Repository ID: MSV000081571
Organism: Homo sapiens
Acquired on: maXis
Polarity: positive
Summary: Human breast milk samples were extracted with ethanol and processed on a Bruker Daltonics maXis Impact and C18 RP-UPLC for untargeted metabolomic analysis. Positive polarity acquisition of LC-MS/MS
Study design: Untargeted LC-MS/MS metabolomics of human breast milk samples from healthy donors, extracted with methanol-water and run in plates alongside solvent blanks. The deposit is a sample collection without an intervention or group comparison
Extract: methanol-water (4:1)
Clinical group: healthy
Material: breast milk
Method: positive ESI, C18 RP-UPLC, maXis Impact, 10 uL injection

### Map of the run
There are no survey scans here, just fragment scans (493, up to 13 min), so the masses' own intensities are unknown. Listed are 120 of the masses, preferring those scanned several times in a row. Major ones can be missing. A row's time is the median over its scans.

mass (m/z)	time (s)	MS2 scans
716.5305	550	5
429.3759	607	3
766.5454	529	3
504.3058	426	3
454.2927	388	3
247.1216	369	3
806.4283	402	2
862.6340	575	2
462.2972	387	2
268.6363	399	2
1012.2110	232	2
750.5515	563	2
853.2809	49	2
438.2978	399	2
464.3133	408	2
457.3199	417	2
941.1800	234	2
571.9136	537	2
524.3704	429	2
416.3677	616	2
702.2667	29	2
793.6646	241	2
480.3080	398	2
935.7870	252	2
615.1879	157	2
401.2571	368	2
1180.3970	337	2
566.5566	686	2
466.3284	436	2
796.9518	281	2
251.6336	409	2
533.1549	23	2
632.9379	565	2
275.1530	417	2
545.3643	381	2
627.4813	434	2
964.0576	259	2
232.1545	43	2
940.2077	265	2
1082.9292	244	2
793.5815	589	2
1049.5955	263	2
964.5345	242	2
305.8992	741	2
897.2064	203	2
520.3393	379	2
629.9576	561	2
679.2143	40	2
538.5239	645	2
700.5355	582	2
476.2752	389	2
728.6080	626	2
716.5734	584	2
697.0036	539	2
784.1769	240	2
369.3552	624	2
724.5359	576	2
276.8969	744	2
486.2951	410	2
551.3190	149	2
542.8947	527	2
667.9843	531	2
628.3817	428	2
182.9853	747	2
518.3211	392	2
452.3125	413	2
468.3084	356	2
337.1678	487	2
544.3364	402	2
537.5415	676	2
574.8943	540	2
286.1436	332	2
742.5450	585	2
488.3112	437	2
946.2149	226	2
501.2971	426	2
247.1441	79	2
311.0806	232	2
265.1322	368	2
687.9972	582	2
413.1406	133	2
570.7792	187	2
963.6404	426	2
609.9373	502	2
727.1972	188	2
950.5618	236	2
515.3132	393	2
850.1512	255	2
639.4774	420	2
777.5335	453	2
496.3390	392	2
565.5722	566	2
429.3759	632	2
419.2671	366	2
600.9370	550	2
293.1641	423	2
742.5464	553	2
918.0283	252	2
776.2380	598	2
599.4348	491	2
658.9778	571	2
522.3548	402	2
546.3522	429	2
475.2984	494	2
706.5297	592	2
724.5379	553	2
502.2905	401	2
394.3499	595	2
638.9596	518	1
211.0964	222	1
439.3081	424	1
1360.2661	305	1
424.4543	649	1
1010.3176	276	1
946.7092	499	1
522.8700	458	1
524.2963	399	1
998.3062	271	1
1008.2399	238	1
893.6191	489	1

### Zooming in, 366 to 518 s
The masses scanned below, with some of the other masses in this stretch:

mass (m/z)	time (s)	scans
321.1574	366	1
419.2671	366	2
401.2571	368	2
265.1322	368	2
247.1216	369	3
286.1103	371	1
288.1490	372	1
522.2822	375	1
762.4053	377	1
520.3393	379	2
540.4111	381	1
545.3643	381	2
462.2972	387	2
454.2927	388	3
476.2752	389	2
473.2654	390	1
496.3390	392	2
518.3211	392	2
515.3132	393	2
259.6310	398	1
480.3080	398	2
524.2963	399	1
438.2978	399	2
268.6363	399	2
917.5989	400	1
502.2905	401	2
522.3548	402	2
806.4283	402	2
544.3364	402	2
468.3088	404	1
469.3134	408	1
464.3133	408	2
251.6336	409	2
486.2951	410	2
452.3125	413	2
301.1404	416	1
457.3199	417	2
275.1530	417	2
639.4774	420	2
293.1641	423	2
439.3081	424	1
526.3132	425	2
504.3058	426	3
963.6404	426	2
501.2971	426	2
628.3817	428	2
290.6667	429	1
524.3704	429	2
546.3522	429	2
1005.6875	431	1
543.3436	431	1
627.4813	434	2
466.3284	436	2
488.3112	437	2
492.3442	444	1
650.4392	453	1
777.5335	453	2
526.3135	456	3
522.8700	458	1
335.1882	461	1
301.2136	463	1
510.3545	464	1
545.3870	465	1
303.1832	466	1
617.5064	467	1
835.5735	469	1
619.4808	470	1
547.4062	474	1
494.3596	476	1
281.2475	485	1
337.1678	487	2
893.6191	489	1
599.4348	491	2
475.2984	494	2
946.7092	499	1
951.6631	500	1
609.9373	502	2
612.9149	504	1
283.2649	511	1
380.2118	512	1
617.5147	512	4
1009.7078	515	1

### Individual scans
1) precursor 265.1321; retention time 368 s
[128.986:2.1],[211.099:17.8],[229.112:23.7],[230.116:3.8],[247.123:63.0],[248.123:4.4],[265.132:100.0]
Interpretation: Mass differences fit H2O to 247.123, 2 H2O to 229.112.

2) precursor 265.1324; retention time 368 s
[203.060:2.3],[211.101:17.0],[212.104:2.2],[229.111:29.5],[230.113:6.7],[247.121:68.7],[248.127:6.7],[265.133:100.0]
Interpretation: Best ion formula, uncertain: C17H17N2O+. This scan alone may not settle the call.

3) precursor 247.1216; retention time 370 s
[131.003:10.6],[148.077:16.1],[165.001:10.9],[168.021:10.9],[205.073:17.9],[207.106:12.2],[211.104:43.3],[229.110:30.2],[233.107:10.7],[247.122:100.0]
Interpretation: Unknown.

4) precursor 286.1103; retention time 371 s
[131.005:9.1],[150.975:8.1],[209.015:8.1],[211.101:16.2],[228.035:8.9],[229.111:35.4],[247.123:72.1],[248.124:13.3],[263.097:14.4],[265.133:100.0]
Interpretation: Unknown.

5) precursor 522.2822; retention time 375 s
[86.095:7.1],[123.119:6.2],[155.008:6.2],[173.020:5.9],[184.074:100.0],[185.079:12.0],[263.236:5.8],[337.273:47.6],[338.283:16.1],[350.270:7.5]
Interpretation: Best ion formula, uncertain: C24H45NO9P+. Estimated probability 0.78. Likely class: Glycerophospholipids. This scan alone may not settle the call.
Annotated peaks:
  350.270 = C21H36NO3+ loss of C3H9O6P
  338.283 = C17H41NO3P+ loss of C7H4O6
  184.074 = C5H15NO4P+

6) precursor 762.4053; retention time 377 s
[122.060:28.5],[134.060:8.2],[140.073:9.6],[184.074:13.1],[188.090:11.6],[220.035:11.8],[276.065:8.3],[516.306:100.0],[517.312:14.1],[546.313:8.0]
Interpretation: Best ion formula, uncertain: C40H60NO13+. Estimated probability 0.52.
Annotated peaks:
  546.313 = C23H48NO13+
  516.306 = C22H46NO12+
  134.060 = C8H8NO+
  122.060 = C7H8NO+

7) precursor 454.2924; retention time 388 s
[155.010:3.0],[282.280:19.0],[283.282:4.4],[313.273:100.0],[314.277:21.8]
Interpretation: Level 3: LPE 16:0 | C21H44NO7P | [M+H]+.
Annotated peaks:
  282.280 = C18H36NO+ loss of C3H9O6P

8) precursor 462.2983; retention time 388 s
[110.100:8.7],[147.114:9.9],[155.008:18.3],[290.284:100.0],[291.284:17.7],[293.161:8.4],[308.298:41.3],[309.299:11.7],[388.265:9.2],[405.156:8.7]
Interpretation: Tentatively the lipid LPE 18:1 (C23H46NO7P, [M+H-H2O]+). This scan alone may not settle the call. Estimated probability 0.53.
Annotated peaks:
  290.284 = C20H36N+ loss of C3H9O6P

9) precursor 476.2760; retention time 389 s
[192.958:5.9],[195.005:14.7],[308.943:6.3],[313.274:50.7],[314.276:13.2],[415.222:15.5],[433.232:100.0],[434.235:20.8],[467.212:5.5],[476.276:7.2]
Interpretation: Appears at about the same time as scan 7, and together they fit one molecule, C21H44NO7P, as [M+H]+ there and [M+Na]+ here. Tentatively the lipid LPE 16:0 (C21H44NO7P, [M+Na]+). Estimated probability 0.58.
Annotated peaks:
  476.276 = C21H44NNaO7P+ (precursor)
  433.232 = C19H39NaO7P+ loss of C2H5N
  415.222 = C19H37NaO6P+ loss of C2H7NO
  313.274 = C19H37O3+ loss of C2H7NNaO4P

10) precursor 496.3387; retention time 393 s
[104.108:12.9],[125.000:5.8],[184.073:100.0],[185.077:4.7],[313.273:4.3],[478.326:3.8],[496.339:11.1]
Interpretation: Lipid: LPC 16:0 (C24H50NO7P, [M+H]+).
Annotated peaks:
  496.339 = C24H51NO7P+ (precursor)
  184.073 = C5H15NO4P+
  125.000 = C2H6O4P+
  104.108 = C5H14NO+

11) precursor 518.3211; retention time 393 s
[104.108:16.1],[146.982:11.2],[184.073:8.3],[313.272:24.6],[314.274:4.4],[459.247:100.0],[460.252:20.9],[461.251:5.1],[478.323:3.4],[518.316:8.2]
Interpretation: Elutes with scan 10, and together they fit one molecule, C24H50NO7P, as [M+H]+ there and [M+Na]+ here. The ion is then C24H50NNaO7P+.

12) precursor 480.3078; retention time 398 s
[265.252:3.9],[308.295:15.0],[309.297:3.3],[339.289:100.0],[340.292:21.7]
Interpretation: LPE 18:1, C23H46NO7P, [M+H]+; lysophosphatidylethanolamine by its class-specific fragments.
Annotated peaks:
  339.289 = C21H39O3+ loss of C2H8NO4P
  308.295 = C20H38NO+ loss of C3H9O6P

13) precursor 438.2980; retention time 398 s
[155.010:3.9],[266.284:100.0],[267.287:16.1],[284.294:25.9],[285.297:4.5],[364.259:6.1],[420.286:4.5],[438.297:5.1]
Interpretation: Composition C21H45NO6P+; not identified further. This scan alone may not settle the call.

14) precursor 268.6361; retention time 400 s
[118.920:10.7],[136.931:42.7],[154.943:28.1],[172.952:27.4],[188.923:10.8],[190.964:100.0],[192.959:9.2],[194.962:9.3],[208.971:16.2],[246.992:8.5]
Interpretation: Reads as inorganic or metal-containing ion. Estimated probability 0.80.

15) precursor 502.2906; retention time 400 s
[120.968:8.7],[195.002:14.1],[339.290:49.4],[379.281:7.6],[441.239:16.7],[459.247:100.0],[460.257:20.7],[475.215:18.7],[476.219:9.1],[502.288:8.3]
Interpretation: Comes out with scan 12, and the two masses fit one molecule, C23H46NO7P, as [M+H]+ there and [M+Na]+ here. The ion is then C23H46NNaO7P+.

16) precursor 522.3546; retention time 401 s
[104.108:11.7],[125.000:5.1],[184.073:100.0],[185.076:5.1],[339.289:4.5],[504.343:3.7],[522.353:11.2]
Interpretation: LPC 18:1, C26H52NO7P, [M+H]+; lysophosphatidylcholine by its class-specific fragments.
Annotated peaks:
  522.353 = C26H53NO7P+ (precursor)
  184.073 = C5H15NO4P+
  125.000 = C2H6O4P+
  104.108 = C5H14NO+

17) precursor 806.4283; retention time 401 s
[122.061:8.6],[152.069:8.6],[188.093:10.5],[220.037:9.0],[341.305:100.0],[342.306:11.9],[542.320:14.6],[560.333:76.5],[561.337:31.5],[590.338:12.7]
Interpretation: Low-mass fragments fit 122.061 C7H8NO+.

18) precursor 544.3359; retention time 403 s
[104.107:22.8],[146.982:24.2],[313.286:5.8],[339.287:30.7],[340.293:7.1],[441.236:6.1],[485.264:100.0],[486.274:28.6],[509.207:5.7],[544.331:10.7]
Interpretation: Appears at about the same time as scan 16, and the two masses fit one molecule, C26H52NO7P, as [M+H]+ there and [M+Na]+ here. Probably LPC 18:1, C26H52NO7P, as [M+Na]+. Estimated probability 0.76.
Annotated peaks:
  485.264 = C23H43NaO7P+ loss of C3H9N
  339.287 = C19H40NaO3+
  146.982 = C2H5NaO4P+
  104.107 = C5H14NO+

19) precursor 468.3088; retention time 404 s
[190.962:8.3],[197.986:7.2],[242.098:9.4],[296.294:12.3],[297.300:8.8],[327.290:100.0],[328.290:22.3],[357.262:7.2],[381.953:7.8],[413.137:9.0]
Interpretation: Composition C22H47NO7P+; not identified further. Estimated probability 0.97. Likely class: Glycerophospholipids.
Annotated peaks:
  327.290 = C20H39O3+ loss of C2H8NO4P

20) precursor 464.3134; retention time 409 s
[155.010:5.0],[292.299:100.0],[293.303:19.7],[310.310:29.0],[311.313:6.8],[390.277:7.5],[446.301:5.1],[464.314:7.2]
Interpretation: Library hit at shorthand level: LPE O-18:2 | C23H46NO6P | [M+H]+. The chain is known only by its carbons and double bonds. Class: ether lysophosphatidylethanolamine.
Annotated peaks:
  464.314 = C23H47NO6P+ (precursor)
  390.277 = C20H41NO4P+ loss of C3H6O2
  292.299 = C20H38N+ loss of C3H9O6P
  155.010 = C3H8O5P+

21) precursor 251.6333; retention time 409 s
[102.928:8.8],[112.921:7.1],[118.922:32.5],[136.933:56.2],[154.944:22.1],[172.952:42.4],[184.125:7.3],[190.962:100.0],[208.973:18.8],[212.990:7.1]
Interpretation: Reads as inorganic or metal-containing ion. Estimated probability 0.80.

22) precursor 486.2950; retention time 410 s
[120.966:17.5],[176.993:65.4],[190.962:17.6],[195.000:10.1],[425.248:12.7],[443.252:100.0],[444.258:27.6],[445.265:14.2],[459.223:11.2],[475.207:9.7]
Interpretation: Appears at about the same time as scan 20, and together they fit one molecule, C23H46NO6P, as [M+H]+ there and [M+Na]+ here. So this ion is probably C23H46NNaO6P+.

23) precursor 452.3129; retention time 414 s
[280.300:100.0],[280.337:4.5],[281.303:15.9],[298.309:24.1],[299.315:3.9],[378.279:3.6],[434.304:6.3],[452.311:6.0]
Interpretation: Best ion formula, uncertain: C22H47NO6P+. This scan alone may not settle the call. Estimated probability 0.78.
Annotated peaks:
  452.311 = C22H47NO6P+ (precursor)
  434.304 = C22H45NO5P+ loss of H2O
  280.300 = C19H38N+ loss of C3H9O6P

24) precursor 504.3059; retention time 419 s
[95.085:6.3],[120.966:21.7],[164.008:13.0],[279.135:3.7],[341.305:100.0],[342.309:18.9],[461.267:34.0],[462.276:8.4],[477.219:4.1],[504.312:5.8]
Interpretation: Probably LPE 18:0, C23H48NO7P, as [M+Na]+. Estimated probability 0.73.
Annotated peaks:
  504.312 = C23H48NNaO7P+ (precursor)
  461.267 = C21H43NaO7P+ loss of C2H5N
  341.305 = C21H41O3+ loss of C2H7NNaO4P
  164.008 = C2H8NNaO4P+
  95.085 = C7H11+

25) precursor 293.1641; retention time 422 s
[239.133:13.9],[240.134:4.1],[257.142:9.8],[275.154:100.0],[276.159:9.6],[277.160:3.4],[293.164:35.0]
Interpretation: Mass differences fit H2O to 275.154, 3 H2O to 239.133.

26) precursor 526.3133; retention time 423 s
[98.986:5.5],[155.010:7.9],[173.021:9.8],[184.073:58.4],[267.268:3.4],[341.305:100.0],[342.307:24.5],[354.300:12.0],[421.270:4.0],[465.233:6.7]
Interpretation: Tentatively the lipid LPS 18:0 (C24H48NO9P, [M+H]+). Estimated probability 0.57.
Annotated peaks:
  354.300 = C21H40NO3+ loss of C3H9O6P
  341.305 = C21H41O3+ loss of C3H8NO6P
  184.073 = C5H15NO4P+
  173.021 = C3H10O6P+

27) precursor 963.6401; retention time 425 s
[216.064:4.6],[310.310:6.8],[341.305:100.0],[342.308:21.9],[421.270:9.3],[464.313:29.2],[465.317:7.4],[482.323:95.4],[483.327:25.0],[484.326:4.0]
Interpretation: Appears at about the same time as scan 24, and the two masses fit one molecule, C23H48NO7P, as [M+Na]+ there and [2M+H]+ here. So this ion is probably C46H97N2O14P2+.

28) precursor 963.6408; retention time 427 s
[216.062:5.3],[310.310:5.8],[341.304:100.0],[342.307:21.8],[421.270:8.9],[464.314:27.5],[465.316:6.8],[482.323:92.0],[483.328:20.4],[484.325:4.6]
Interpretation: Elutes with scan 24, and together they fit one molecule, C23H48NO7P, as [M+Na]+ there and [2M+H]+ here. The ion is then C46H97N2O14P2+.

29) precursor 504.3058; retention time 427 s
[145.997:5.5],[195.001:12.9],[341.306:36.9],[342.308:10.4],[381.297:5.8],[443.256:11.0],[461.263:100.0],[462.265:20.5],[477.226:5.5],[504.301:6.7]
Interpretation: Composition C23H48NNaO7P+; not identified further. This scan alone may not settle the call.

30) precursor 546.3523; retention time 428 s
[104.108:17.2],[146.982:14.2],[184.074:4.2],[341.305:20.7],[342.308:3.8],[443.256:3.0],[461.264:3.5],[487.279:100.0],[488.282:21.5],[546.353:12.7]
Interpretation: Tentatively the lipid LPC 18:0 (C26H54NO7P, [M+Na]+).

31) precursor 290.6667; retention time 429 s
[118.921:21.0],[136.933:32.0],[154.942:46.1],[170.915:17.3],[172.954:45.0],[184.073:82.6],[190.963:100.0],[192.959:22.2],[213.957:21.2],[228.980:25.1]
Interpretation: Reads as inorganic or metal-containing ion. Estimated probability 0.65.

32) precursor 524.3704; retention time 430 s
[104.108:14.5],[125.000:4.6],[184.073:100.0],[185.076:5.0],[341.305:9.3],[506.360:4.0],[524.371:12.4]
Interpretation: Elutes with scan 30, and the two masses fit one molecule, C26H54NO7P, as [M+Na]+ there and [M+H]+ here. LPC 18:0, C26H54NO7P, [M+H]+; lysophosphatidylcholine by its class-specific fragments. The spectrum gives chain length, not branching or attachment site.
Annotated peaks:
  524.371 = C26H55NO7P+ (precursor)
  506.360 = C26H53NO6P+ loss of H2O
  184.073 = C5H15NO4P+
  125.000 = C2H6O4P+
  104.108 = C5H14NO+

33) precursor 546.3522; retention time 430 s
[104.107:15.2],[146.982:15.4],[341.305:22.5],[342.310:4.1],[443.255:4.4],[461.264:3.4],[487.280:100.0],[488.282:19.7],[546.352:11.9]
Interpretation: Comes out with scan 32, and together they fit one molecule, C26H54NO7P, as [M+H]+ there and [M+Na]+ here. [M+Na]+ of LPC 18:0, C26H54NO7P; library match, given at the level the spectrum supports.
Annotated peaks:
  546.352 = C26H54NNaO7P+ (precursor)
  487.280 = C23H45NaO7P+ loss of C3H9N
  443.255 = C21H41NaO6P+ loss of C5H13NO
  341.305 = C21H41O3+
  146.982 = C2H5NaO4P+
  104.107 = C5H14NO+

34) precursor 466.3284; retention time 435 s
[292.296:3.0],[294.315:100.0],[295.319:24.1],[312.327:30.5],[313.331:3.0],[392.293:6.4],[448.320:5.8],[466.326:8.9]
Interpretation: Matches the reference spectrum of LPE O-18:1: C23H48NO6P, ion [M+H]+. Class: ether lysophosphatidylethanolamine.
Annotated peaks:
  466.326 = C23H49NO6P+ (precursor)
  448.320 = C23H47NO5P+ loss of H2O
  392.293 = C20H43NO4P+ loss of C3H6O2
  312.327 = C20H42NO+ loss of C3H7O5P

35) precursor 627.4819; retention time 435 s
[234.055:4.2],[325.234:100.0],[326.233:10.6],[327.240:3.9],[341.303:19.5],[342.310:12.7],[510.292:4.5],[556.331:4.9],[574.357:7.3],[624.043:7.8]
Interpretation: Best ion formula, uncertain: C34H68NaO8+. This scan alone may not settle the call. Estimated probability 0.74.
Annotated peaks:
  325.234 = C17H34NaO4+

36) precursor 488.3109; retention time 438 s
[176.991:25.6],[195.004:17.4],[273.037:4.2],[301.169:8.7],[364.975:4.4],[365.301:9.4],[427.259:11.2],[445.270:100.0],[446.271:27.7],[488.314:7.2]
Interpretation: Appears at about the same time as scan 34, and the two masses fit one molecule, C23H48NO6P, as [M+H]+ there and [M+Na]+ here. Tentatively the lipid LPE O-18:1 (C23H48NO6P, [M+Na]+). Estimated probability 0.68.
Annotated peaks:
  488.314 = C23H48NNaO6P+ (precursor)
  445.270 = C21H43NaO6P+ loss of C2H5N
  427.259 = C21H41NaO5P+ loss of C2H7NO
  195.004 = C3H9NaO6P+

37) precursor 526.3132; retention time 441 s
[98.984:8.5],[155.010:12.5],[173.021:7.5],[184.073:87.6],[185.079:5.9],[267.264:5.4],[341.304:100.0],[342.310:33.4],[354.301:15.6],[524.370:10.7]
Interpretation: Best ion formula, uncertain: C24H49NO9P+. This scan alone may not settle the call.

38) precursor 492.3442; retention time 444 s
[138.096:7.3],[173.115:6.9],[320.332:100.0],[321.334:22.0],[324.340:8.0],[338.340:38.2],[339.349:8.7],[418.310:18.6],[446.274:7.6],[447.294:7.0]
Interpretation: Composition C25H51NO6P+; not identified further. Estimated probability 0.95. Likely class: Glycerophospholipids.
Annotated peaks:
  418.310 = C22H45NO4P+ loss of C3H6O2
  320.332 = C22H42N+ loss of C3H9O6P

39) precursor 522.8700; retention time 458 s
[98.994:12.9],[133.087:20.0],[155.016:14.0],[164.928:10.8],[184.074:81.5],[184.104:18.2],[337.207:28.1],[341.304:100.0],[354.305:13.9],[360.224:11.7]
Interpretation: Low-mass fragments fit 133.087 C6H13O3+. Often a marker: 133.087 (polyethylene glycol unit); isomers are possible.

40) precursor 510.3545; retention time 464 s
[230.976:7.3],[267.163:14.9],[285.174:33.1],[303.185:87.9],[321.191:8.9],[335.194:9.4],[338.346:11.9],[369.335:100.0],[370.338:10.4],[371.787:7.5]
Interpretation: Composition C25H53NO7P+; not identified further.

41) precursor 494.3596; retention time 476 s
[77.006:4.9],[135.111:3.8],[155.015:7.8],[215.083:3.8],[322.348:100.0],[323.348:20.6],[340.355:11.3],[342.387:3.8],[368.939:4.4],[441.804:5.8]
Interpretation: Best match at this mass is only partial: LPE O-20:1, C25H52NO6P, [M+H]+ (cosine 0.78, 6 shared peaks).

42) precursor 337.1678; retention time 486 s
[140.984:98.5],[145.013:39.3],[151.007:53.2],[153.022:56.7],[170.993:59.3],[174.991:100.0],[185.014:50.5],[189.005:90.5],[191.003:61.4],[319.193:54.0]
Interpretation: Reads as metal adduct ion. This scan alone may not settle the call. Estimated probability 0.62.

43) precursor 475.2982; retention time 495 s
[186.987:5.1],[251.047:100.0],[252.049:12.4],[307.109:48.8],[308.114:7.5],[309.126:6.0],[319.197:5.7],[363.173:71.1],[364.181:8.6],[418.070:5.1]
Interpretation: C28H44O4P+; most likely C28H43O4P as [M+H]+. No structure assigned. Estimated probability 0.87. Likely class: Organic phosphoric acids and derivatives.
Annotated peaks:
  363.173 = C20H28O4P+ loss of C8H16
  309.126 = C16H22O4P+ loss of C12H22
  307.109 = C16H20O4P+ loss of C12H24
  251.047 = C12H12O4P+

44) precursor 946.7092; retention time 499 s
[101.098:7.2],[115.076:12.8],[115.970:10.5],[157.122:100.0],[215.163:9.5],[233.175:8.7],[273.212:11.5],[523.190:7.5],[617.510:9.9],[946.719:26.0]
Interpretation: Low-mass fragments fit 115.076 C6H11O2+.

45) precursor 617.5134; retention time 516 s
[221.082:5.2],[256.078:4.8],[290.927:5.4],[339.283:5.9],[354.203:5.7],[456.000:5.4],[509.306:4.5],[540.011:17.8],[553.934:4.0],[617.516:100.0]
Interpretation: Best ion formula, uncertain: C39H69O5+.

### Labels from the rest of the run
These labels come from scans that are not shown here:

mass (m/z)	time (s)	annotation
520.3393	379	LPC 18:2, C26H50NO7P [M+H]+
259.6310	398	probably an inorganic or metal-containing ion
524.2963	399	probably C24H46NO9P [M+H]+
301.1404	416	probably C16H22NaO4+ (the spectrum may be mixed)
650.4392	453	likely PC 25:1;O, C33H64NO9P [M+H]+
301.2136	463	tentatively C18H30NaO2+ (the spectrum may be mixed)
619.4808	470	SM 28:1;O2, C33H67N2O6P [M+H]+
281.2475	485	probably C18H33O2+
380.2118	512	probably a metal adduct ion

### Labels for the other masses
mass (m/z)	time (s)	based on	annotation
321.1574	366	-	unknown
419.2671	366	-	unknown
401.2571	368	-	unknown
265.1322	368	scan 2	tentatively C17H17N2O+
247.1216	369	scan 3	unknown
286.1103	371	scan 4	unknown
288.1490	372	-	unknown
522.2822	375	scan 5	tentatively C24H45NO9P+
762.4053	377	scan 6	tentatively C40H60NO13+
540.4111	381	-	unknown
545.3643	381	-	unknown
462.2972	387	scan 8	tentatively LPE 18:1, C23H46NO7P [M+H-H2O]+
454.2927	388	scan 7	LPE 16:0, C21H44NO7P [M+H]+
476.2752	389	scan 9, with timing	probably [M+Na]+ of the molecule that gives 454.2927 (LPE 16:0)
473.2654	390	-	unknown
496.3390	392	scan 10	LPC 16:0, C24H50NO7P [M+H]+
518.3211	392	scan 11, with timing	probably [M+Na]+ of the molecule that gives 496.3390 (LPC 16:0)
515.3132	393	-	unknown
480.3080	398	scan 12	LPE 18:1, C23H46NO7P [M+H]+
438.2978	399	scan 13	probably C21H45NO6P+
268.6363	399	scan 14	probably an inorganic or metal-containing ion
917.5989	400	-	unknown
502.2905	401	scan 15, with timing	probably [M+Na]+ of the molecule that gives 480.3080 (LPE 18:1)
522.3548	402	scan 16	LPC 18:1, C26H52NO7P [M+H]+
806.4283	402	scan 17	unknown
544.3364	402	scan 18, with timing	probably [M+Na]+ of the molecule that gives 522.3548 (LPC 18:1)
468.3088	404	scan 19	C22H47NO7P+
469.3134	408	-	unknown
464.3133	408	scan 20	putatively LPE O-18:2, C23H46NO6P [M+H]+
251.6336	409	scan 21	probably an inorganic or metal-containing ion
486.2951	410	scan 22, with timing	probably [M+Na]+ of the molecule that gives 464.3133 (putatively LPE O-18:2)
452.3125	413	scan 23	tentatively C22H47NO6P+
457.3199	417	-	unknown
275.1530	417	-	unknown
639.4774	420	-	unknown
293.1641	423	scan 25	unknown
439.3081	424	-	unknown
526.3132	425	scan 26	tentatively LPS 18:0, C24H48NO9P [M+H]+
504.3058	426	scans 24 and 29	likely LPE 18:0, C23H48NO7P [M+Na]+
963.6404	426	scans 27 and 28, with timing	probably [2M+H]+ of the molecule that gives 504.3058 (likely LPE 18:0)
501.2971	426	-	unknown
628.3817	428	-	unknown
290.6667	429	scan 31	probably an inorganic or metal-containing ion
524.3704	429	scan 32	LPC 18:0, C26H54NO7P [M+H]+
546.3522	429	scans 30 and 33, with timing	probably [M+Na]+ of the molecule that gives 524.3704 (LPC 18:0)
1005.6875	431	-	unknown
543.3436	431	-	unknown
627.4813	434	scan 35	tentatively C34H68NaO8+
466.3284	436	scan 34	putatively LPE O-18:1, C23H48NO6P [M+H]+
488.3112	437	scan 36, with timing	probably [M+Na]+ of the molecule that gives 466.3284 (putatively LPE O-18:1)
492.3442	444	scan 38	C25H51NO6P+
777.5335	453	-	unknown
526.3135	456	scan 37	tentatively C24H49NO9P+
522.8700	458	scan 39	unknown
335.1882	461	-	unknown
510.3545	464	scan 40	probably C25H53NO7P+
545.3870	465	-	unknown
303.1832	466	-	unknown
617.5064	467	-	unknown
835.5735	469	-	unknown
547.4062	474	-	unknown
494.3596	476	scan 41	unknown
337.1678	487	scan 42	probably a metal adduct ion
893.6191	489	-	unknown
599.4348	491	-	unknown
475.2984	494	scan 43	probably C28H43O4P [M+H]+
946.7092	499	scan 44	unknown
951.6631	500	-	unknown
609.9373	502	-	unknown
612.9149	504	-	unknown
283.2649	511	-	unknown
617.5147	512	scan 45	tentatively C39H69O5+
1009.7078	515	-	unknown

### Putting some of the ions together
- At 388 s, 2 masses probably come from one molecule, LPE 16:0 (C21H44NO7P): 454.2927 [M+H]+ and 476.2752 [M+Na]+.
- At 392 s, 2 masses probably come from one molecule, LPC 16:0 (C24H50NO7P): 496.3390 [M+H]+ and 518.3211 [M+Na]+.
- At 398 s, 2 masses probably come from one molecule, LPE 18:1 (C23H46NO7P): 480.3080 [M+H]+ and 502.2905 [M+Na]+.
- At 402 s, 2 masses probably come from one molecule, LPC 18:1 (C26H52NO7P): 522.3548 [M+H]+ and 544.3364 [M+Na]+.
- At 408 s, 2 masses probably come from one molecule, putatively LPE O-18:2 (C23H46NO6P): 464.3133 [M+H]+ and 486.2951 [M+Na]+.
- At 426 s, 2 masses probably come from one molecule, likely LPE 18:0 (C23H48NO7P): 504.3058 [M+Na]+ and 963.6404 [2M+H]+.
- At 429 s, 2 masses probably come from one molecule, LPC 18:0 (C26H54NO7P): 524.3704 [M+H]+ and 546.3522 [M+Na]+.
- At 436 s, 2 masses probably come from one molecule, putatively LPE O-18:1 (C23H48NO6P): 466.3284 [M+H]+ and 488.3112 [M+Na]+.